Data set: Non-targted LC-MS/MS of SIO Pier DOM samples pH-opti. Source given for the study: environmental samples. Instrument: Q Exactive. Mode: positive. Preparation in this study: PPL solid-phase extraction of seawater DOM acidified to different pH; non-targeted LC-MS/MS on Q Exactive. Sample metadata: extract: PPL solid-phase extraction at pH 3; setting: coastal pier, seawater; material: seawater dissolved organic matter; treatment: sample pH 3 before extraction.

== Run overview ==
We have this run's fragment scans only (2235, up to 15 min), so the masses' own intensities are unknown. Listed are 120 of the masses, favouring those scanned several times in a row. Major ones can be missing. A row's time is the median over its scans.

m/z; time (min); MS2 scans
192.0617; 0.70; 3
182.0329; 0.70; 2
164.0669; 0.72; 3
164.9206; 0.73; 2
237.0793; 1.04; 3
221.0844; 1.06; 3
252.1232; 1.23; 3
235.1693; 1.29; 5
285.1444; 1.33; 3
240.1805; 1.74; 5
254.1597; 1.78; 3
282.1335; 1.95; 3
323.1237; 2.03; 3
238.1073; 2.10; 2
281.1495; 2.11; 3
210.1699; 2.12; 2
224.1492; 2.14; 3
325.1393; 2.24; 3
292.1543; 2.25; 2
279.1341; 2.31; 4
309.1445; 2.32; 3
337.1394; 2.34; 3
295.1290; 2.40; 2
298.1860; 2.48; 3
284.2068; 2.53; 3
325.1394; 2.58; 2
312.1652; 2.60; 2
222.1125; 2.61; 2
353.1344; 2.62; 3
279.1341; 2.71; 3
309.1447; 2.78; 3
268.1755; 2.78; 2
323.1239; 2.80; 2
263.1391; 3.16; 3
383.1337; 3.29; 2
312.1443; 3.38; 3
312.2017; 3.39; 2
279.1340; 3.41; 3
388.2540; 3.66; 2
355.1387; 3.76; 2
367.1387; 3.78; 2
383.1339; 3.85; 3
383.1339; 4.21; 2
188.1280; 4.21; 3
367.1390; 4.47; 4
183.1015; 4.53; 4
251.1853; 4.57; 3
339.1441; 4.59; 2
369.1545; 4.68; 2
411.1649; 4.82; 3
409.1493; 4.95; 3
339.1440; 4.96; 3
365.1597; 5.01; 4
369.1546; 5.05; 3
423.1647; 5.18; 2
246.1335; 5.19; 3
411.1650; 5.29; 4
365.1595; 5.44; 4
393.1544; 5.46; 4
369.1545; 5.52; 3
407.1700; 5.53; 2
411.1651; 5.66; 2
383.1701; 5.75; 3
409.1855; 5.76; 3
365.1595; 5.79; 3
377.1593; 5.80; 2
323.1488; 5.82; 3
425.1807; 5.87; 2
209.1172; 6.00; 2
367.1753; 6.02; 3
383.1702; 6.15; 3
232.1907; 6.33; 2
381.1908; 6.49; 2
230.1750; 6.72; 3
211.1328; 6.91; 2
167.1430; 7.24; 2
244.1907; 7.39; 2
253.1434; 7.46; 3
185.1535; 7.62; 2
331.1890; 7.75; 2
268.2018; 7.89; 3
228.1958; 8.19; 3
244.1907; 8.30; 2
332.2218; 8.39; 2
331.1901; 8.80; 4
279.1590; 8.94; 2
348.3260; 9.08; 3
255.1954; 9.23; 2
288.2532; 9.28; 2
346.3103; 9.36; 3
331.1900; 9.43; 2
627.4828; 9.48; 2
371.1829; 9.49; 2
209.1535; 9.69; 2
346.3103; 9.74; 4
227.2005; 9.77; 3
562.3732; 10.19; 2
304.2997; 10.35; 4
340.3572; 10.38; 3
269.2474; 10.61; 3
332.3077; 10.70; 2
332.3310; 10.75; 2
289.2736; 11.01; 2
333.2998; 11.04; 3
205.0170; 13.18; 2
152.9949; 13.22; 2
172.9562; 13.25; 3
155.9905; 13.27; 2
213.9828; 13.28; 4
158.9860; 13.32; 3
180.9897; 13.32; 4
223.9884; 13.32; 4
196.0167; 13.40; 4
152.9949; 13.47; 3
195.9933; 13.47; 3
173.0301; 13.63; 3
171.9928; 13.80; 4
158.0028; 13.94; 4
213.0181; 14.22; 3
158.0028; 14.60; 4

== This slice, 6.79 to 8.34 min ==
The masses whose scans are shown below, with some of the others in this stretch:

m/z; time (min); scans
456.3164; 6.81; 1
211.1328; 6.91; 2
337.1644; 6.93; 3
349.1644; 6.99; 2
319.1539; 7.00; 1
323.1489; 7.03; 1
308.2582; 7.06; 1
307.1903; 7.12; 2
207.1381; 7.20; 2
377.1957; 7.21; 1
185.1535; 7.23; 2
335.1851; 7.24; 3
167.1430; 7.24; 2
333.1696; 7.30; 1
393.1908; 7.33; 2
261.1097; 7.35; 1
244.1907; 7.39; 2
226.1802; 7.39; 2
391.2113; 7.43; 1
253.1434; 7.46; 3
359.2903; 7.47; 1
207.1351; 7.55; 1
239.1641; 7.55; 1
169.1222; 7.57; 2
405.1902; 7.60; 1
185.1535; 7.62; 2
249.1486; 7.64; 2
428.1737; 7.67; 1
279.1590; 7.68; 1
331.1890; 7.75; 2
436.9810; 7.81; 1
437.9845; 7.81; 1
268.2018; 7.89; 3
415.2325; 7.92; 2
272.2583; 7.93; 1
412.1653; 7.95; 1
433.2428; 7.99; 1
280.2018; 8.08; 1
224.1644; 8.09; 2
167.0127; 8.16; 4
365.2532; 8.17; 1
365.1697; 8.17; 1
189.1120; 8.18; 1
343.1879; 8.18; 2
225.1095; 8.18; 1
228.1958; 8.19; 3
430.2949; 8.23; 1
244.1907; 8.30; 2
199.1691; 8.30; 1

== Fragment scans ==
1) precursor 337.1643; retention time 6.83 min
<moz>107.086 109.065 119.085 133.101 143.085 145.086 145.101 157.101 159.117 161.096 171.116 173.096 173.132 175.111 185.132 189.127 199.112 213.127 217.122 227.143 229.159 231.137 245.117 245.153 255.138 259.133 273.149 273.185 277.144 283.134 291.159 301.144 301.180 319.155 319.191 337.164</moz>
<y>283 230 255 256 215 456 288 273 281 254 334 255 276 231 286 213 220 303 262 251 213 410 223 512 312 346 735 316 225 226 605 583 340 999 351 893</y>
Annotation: Likely formula C18H24O6 ([M+H]+, ion C18H25O6+). Confidence 0.97.
Peaks: 337.164: C18H25O6+ (precursor) | 301.144: C18H21O4+ (loss of 2 H2O) | 291.159: C17H23O4+ (loss of CH2O2) | 283.134: C18H19O3+ (loss of 3 H2O) | 277.144: C16H21O4+ (loss of C2H4O2) | 273.149: C17H21O3+ (loss of CH2O2 + H2O) | 259.133: C16H19O3+ (loss of C2H6O3) | 255.138: C17H19O2+ | 245.153: C16H21O2+ (loss of C2H4O4) | 245.117: C15H17O3+ (loss of C3H8O3) | 231.137: C15H19O2+ (loss of C3H6O4) | 229.159: C16H21O+ (loss of C2H4O5) | 227.143: C16H19O+ (loss of C2H6O5) | 217.122: C14H17O2+ (loss of C4H8O4) | 213.127: C15H17O+ (loss of C3H8O5) | 199.112: C14H15O+ (loss of C4H10O5) | 189.127: C13H17O+ (loss of C5H8O5) | 185.132: C14H17+ (loss of C4H8O6) | 175.111: C12H15O+ (loss of C6H10O5) | 173.132: C13H17+ (loss of C5H8O6) | 173.096: C12H13O+ (loss of C6H12O5) | 171.116: C13H15+ (loss of C5H10O6) | 161.096: C11H13O+ (loss of C7H12O5) | 159.117: C12H15+ (loss of C6H10O6) | 157.101: C12H13+ (loss of C6H12O6) | 145.101: C11H13+ (loss of C7H12O6) | 145.086: C7H13O3+ (loss of C11H12O3) | 143.085: C11H11+ (loss of C7H14O6) | 133.101: C10H13+ | 119.085: C9H11+ | 109.065: C7H9O+ | 107.086: C8H11+

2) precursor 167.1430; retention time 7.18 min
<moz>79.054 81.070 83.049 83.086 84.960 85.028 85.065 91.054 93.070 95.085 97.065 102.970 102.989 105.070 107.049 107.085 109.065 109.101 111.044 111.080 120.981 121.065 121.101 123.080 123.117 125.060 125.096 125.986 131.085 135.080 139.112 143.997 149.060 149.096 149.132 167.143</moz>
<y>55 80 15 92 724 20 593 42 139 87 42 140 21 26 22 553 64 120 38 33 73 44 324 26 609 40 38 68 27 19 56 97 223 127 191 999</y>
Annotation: Composition C11H19O+; not identified further. Confidence 1.00.
Candidates for C11H18O [M+H]+, with the chance of each: 2,6,6-Trimethyl-1-cyclohexene-1-acetaldehyde, CC1=C(CC=O)C(C)(C)CCC1, p=0.24 | none of these, p=0.76
Peaks: 167.143: C11H19O+ (precursor) | 149.132: C11H17+ (loss of H2O) | 139.112: C9H15O+ (loss of C2H4) | 125.096: C8H13O+ (loss of C3H6) | 123.117: C9H15+ (loss of C2H4O) | 121.101: C9H13+ (loss of C2H6O) | 111.080: C7H11O+ (loss of C4H8) | 109.101: C8H13+ (loss of C3H6O) | 109.065: C7H9O+ (loss of C4H10) | 107.085: C8H11+ (loss of C3H8O) | 97.065: C6H9O+ (loss of C5H10) | 95.085: C7H11+ (loss of C4H8O) | 93.070: C7H9+ (loss of C4H10O) | 91.054: C7H7+ | 85.065: C5H9O+ (loss of C6H10) | 83.086: C6H11+ (loss of C5H8O) | 81.070: C6H9+ (loss of C5H10O) | 79.054: C6H7+ (loss of C5H12O)

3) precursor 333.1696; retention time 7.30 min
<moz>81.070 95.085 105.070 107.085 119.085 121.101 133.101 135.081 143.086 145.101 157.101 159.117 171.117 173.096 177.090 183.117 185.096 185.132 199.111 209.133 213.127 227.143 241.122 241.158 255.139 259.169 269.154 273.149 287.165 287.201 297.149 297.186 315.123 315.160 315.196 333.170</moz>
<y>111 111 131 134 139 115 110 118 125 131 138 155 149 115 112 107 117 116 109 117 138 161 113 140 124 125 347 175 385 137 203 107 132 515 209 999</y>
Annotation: Composition C19H25O5+; not identified further. Confidence 1.00.
Peaks: 333.170: C19H25O5+ (precursor) | 287.165: C18H23O3+ (loss of CH2O2) | 269.154: C18H21O2+ (loss of CH2O2 + H2O) | 259.169: C17H23O2+ (loss of C2H2O3) | 255.139: C17H19O2+ (loss of C2H6O3) | 241.158: C17H21O+ (loss of C2H4O4) | 241.122: C16H17O2+ (loss of C3H8O3) | 227.143: C16H19O+ (loss of C3H6O4) | 213.127: C15H17O+ (loss of C4H8O4) | 209.133: C16H17+ (loss of C3H8O5) | 199.111: C14H15O+ (loss of C5H10O4) | 185.132: C14H17+ (loss of C5H8O5) | 185.096: C13H13O+ (loss of C6H12O4) | 183.117: C14H15+ (loss of C5H10O5) | 173.096: C12H13O+ (loss of C7H12O4) | 171.117: C13H15+ (loss of C6H10O5) | 159.117: C12H15+ (loss of C7H10O5) | 157.101: C12H13+ (loss of C7H12O5) | 145.101: C11H13+ (loss of C8H12O5) | 143.086: C11H11+ (loss of C8H14O5) | 135.081: C9H11O+ (loss of C10H14O4) | 133.101: C10H13+ | 121.101: C9H13+ | 119.085: C9H11+ | 107.085: C8H11+ | 105.070: C8H9+ | 95.085: C7H11+ | 81.070: C6H9+

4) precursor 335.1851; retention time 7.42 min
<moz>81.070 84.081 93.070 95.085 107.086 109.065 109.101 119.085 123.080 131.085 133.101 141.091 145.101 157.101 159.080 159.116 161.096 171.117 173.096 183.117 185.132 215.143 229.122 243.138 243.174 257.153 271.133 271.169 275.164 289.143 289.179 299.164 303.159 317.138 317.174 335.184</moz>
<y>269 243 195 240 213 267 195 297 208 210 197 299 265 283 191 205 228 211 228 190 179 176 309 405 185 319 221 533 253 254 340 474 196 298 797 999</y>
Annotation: Losses from the precursor: H2O to 317.174, 2 H2O to 299.164, CH2O2 to 289.179, CH2O2 + H2O to 271.169. Low-mass fragments fit 171.117 C13H15+, 159.116 C12H15+, 157.101 C12H13+, 145.101 C11H13+, 141.091 C8H13O2+, 133.101 C10H13+, 131.085 C10H11+, 123.080 C8H11O+, 119.085 C9H11+, 109.101 C8H13+, 109.065 C7H9O+, 107.086 C8H11+, 95.085 C7H11+, 93.070 C7H9+, 84.081 C5H10N+, 81.070 C6H9+.

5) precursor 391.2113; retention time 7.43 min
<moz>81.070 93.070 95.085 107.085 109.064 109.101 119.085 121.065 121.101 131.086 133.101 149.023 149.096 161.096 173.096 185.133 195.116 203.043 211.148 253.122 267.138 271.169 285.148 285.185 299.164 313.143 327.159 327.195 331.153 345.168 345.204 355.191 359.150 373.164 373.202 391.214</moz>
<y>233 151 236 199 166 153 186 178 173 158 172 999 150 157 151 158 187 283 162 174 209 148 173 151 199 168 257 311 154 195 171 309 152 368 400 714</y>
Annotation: Losses from the precursor: H2O to 373.202, 2 H2O to 355.191, C2H6O to 345.168, CH2O2 + H2O to 327.195. Low-mass fragments fit 149.096 C10H13O+, 133.101 C10H13+, 131.086 C10H11+, 121.101 C9H13+, 121.065 C8H9O+, 119.085 C9H11+, 109.101 C8H13+, 109.064 C7H9O+, 107.085 C8H11+, 95.085 C7H11+, 93.070 C7H9+, 81.070 C6H9+.

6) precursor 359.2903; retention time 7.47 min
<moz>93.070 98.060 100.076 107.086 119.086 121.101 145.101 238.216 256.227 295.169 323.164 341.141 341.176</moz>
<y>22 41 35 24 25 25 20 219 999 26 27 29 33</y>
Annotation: Ranked ion formulas (unconfirmed): C19H39N2O4+, score 0.51. The first would be C19H38N2O4 as [M+H]+. Under C19H39N2O4+: fragment formulas: 256.227 C15H30NO2+, 238.216 C15H28NO+, 98.060 C5H8NO+.

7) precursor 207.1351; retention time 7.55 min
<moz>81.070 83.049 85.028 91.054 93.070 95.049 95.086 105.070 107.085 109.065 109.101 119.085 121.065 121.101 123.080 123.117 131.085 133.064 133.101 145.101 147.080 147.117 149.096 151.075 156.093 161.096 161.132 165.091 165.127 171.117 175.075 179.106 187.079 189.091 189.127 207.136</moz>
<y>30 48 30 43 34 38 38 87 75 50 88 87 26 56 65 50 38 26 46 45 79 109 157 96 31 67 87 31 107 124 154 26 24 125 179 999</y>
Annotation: Composition C11H20NaO2+; not identified further. Another ion of the same compound would help confirm this.

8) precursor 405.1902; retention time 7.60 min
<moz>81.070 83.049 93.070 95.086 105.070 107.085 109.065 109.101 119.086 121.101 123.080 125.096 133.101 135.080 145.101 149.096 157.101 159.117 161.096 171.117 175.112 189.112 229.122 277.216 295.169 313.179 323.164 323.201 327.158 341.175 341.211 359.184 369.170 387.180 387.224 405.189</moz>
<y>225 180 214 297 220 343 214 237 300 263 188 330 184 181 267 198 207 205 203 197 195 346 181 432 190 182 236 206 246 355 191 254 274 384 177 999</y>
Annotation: Likely formula C22H28O7 ([M+H]+, ion C22H29O7+). Confidence 0.76.
Peaks: 405.189: C22H29O7+ (precursor) | 387.180: C22H27O6+ (loss of H2O) | 369.170: C22H25O5+ (loss of 2 H2O) | 359.184: C21H27O5+ (loss of CH2O2) | 341.175: C21H25O4+ (loss of CH2O2 + H2O) | 327.158: C20H23O4+ (loss of C2H6O3) | 323.164: C21H23O3+ | 313.179: C20H25O3+ (loss of C2H4O4) | 295.169: C20H23O2+ (loss of C2H6O5) | 229.122: C15H17O2+ (loss of C7H12O5) | 189.112: C9H17O4+ | 175.112: C12H15O+ | 171.117: C13H15+ | 161.096: C11H13O+ | 159.117: C12H15+ | 157.101: C12H13+ | 149.096: C10H13O+ | 145.101: C11H13+ | 135.080: C9H11O+ | 133.101: C10H13+ | 125.096: C8H13O+ | 123.080: C8H11O+ | 121.101: C9H13+ | 119.086: C9H11+ | 109.101: C8H13+ | 109.065: C7H9O+ | 107.085: C8H11+ | 105.070: C8H9+ | 95.086: C7H11+ | 93.070: C7H9+ | 83.049: C5H7O+ | 81.070: C6H9+

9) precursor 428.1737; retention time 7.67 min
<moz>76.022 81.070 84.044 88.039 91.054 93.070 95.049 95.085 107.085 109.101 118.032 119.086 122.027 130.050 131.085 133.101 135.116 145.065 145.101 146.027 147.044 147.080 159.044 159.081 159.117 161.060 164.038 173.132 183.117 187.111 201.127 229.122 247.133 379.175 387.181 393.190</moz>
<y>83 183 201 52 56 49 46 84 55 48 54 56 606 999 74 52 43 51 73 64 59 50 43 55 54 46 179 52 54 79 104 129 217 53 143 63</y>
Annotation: Likely formula C20H29NO7S ([M+H]+, ion C20H30NO7S+). Confidence 0.78.
Peaks: 379.175: C20H27O7+ (loss of H3NS) | 247.133: C15H19O3+ (loss of C5H11NO4S) | 229.122: C15H17O2+ (loss of C5H13NO5S) | 201.127: C14H17O+ | 187.111: C13H15O+ | 183.117: C14H15+ | 173.132: C13H17+ | 164.038: C5H10NO3S+ | 161.060: C10H9O2+ | 159.117: C12H15+ | 159.081: C11H11O+ | 159.044: C10H7O2+ | 147.080: C10H11O+ | 147.044: C9H7O2+ | 146.027: C5H8NO2S+ | 145.101: C11H13+ | 145.065: C10H9O+ | 135.116: C10H15+ | 133.101: C10H13+ | 131.085: C10H11+ | 130.050: C5H8NO3+ | 122.027: C3H8NO2S+ | 119.086: C9H11+ | 118.032: C4H8NOS+ | 109.101: C8H13+ | 107.085: C8H11+ | 95.085: C7H11+ | 95.049: C6H7O+ | 93.070: C7H9+ | 91.054: C7H7+ | 88.039: C3H6NO2+ | 84.044: C4H6NO+ | 81.070: C6H9+ | 76.022: C2H6NS+

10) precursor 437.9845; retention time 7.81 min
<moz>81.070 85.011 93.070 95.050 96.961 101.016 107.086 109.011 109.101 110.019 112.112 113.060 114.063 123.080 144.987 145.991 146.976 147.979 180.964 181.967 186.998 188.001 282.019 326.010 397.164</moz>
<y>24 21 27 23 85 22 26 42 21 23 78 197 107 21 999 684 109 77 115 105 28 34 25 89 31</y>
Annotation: Low-mass fragments fit 113.060 C6H9O2+, 112.112 C7H14N+.

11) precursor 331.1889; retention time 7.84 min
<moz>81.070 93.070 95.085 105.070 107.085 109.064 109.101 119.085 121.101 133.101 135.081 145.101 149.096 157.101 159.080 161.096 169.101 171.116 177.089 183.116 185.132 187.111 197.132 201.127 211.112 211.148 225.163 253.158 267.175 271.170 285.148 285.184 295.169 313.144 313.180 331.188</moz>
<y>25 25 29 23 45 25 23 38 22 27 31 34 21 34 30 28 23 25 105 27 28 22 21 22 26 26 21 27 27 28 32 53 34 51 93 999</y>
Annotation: Losses from the precursor: CH2O2 to 285.184, C2H6O to 285.148. Low-mass fragments fit 171.116 C13H15+, 169.101 C13H13+, 157.101 C12H13+, 149.096 C10H13O+, 145.101 C11H13+, 135.081 C9H11O+, 133.101 C10H13+, 121.101 C9H13+, 119.085 C9H11+, 109.101 C8H13+, 109.064 C7H9O+, 107.085 C8H11+, 105.070 C8H9+, 95.085 C7H11+, 93.070 C7H9+, 81.070 C6H9+.

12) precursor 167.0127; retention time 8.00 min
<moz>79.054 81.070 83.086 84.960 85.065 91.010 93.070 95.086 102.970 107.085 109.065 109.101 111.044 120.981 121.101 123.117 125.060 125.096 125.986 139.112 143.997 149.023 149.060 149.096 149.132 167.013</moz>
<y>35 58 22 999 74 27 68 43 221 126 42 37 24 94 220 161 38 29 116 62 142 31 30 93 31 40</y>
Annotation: Probably not a sample metabolite as such: calcium adduct ion, CaC5H7N2O2+. Confidence 0.54.

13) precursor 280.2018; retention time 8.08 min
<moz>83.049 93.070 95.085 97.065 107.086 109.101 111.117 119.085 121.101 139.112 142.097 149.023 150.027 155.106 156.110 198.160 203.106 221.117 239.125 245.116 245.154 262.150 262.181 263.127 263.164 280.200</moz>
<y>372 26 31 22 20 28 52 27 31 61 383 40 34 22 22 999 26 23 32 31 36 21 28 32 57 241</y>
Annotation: Likely formula C15H25N3O2 ([M+H]+, ion C15H26N3O2+). Confidence 0.74.
Peaks: 280.200: C15H26N3O2+ (precursor) | 198.160: C10H20N3O+ (loss of C5H6O) | 142.097: C6H12N3O+ (loss of C9H14O) | 139.112: C9H15O+ (loss of C6H11N3O) | 111.117: C8H15+ (loss of C7H11N3O2) | 83.049: C5H7O+ (loss of C10H19N3O)

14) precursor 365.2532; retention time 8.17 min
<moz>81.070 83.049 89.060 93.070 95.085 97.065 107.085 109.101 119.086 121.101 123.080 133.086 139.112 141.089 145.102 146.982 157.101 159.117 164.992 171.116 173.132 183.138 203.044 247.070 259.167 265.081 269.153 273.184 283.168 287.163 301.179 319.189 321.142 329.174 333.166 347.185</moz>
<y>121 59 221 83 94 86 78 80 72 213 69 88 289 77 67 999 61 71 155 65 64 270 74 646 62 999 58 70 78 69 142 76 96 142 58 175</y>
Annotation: Likely formula C18H36O7 ([M+H]+, ion C18H37O7+).

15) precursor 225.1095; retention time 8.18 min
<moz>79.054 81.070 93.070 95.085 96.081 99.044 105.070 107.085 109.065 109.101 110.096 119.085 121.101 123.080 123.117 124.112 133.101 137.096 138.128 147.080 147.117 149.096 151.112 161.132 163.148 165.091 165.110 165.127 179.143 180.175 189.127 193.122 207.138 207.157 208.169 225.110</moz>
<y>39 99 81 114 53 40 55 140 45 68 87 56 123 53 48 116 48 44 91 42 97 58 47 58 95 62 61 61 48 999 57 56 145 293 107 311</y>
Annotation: Likely formula C10H18O4 ([M+Na]+, ion C10H18NaO4+). Much of the strong signal is not assigned to this ion.

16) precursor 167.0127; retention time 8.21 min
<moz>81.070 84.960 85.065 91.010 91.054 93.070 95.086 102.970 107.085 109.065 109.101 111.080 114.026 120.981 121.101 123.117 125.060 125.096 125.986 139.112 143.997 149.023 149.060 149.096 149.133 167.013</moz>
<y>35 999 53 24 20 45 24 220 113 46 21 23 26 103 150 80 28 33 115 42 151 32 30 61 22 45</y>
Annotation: Reads as inorganic or metal-containing ion. This scan alone may not settle the call. Confidence 0.78.

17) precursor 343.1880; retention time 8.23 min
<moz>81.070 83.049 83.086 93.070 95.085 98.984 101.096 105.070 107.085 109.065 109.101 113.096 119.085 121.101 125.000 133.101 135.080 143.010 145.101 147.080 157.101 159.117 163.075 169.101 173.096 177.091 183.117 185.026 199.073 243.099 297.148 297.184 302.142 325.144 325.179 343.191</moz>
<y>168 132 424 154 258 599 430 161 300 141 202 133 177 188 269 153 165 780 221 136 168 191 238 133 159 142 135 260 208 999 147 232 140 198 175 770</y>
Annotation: Ranked ion formulas (unconfirmed): C14H32O7P+, score 0.72; C19H28NaO4+, score 0.15. The first would be C14H31O7P as [M+H]+. Under C14H32O7P+: assigned ions: 243.099 C8H20O6P+, 199.073 C6H16O5P+, 183.117 C14H15+, 177.091 C11H13O2+, 173.096 C12H13O+, 169.101 C13H13+, 163.075 C10H11O2+, 159.117 C12H15+, 157.101 C12H13+, 147.080 C10H11O+, 145.101 C11H13+, 143.010 C2H8O5P+, 135.080 C9H11O+, 133.101 C10H13+, 125.000 C2H6O4P+, 121.101 C9H13+, 119.085 C9H11+, 113.096 C7H13O+, 109.101 C8H13+, 109.065 C7H9O+, 107.085 C8H11+, 105.070 C8H9+, 101.096 C6H13O+, 98.984 H4O4P+, 95.085 C7H11+, 93.070 C7H9+, 83.086 C6H11+, 83.049 C5H7O+, 81.070 C6H9+.

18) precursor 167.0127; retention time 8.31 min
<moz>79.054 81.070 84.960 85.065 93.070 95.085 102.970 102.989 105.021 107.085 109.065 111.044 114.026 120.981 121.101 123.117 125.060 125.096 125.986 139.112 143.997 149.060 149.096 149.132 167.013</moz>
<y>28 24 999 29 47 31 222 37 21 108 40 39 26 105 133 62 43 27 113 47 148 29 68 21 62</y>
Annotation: Reads as inorganic or metal-containing ion. Confidence 0.80.

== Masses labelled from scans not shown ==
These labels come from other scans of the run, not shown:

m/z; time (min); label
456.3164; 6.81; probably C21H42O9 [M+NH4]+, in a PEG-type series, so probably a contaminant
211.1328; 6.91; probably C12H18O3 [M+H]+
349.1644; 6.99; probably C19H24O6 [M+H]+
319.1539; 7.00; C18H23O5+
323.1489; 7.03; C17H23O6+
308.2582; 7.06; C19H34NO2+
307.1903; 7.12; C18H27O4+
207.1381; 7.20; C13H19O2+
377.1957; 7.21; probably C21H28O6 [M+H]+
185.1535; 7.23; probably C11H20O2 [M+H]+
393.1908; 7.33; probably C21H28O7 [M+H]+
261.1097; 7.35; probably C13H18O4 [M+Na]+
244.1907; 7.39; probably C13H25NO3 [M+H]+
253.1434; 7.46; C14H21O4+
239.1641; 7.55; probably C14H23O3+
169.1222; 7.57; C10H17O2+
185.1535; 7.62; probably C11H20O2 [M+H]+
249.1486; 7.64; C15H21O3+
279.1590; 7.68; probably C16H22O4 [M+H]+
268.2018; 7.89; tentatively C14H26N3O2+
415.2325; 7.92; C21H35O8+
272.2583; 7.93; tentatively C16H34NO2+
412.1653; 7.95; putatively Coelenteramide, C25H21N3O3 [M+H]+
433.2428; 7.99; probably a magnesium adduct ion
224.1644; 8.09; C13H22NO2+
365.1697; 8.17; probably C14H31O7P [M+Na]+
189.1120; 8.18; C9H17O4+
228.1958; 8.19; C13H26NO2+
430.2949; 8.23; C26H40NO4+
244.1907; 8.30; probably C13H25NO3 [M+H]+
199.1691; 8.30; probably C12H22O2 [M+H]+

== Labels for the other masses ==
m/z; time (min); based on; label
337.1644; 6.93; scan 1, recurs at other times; probably C18H24O6 [M+H]+ (perhaps background, or a peak's tail)
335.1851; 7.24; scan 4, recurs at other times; unlabelled (perhaps background, or a peak's tail)
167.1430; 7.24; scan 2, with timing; probably [M+H-H2O]+ of the molecule that gives 185.1535 (C11H20O2)
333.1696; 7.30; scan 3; C19H25O5+
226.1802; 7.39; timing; probably [M+H-H2O]+ of the molecule that gives 244.1907 (C13H25NO3)
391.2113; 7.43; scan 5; unlabelled
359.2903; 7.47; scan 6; unlabelled
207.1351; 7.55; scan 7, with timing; probably [M+Na]+ of the molecule that gives 185.1535 (C11H20O2)
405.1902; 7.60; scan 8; probably C22H28O7 [M+H]+
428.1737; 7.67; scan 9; probably C20H29NO7S [M+H]+
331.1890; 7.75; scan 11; unlabelled
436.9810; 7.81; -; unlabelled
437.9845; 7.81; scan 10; unlabelled
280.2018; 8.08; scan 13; probably C15H25N3O2 [M+H]+
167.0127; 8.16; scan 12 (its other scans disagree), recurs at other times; probably a calcium adduct ion (perhaps background, or a peak's tail)
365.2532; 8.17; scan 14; probably C18H36O7 [M+H]+
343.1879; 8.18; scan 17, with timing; probably [M+H]+ of the molecule that gives 365.1697 (C14H31O7P)
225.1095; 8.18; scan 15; probably C10H18O4 [M+Na]+ (the spectrum may be mixed)

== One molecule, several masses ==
- At 7.23 min, 2 masses probably come from one molecule, C11H20O2: 185.1535 [M+H]+ and 167.1430 [M+H-H2O]+.
- At 7.39 min, 2 masses probably come from one molecule, C13H25NO3: 244.1907 [M+H]+ and 226.1802 [M+H-H2O]+.
- At 7.62 min, 2 masses probably come from one molecule, C11H20O2: 185.1535 [M+H]+ and 207.1351 [M+Na]+.
- At 8.17 min, 2 masses probably come from one molecule, C14H31O7P: 365.1697 [M+Na]+ and 343.1879 [M+H]+.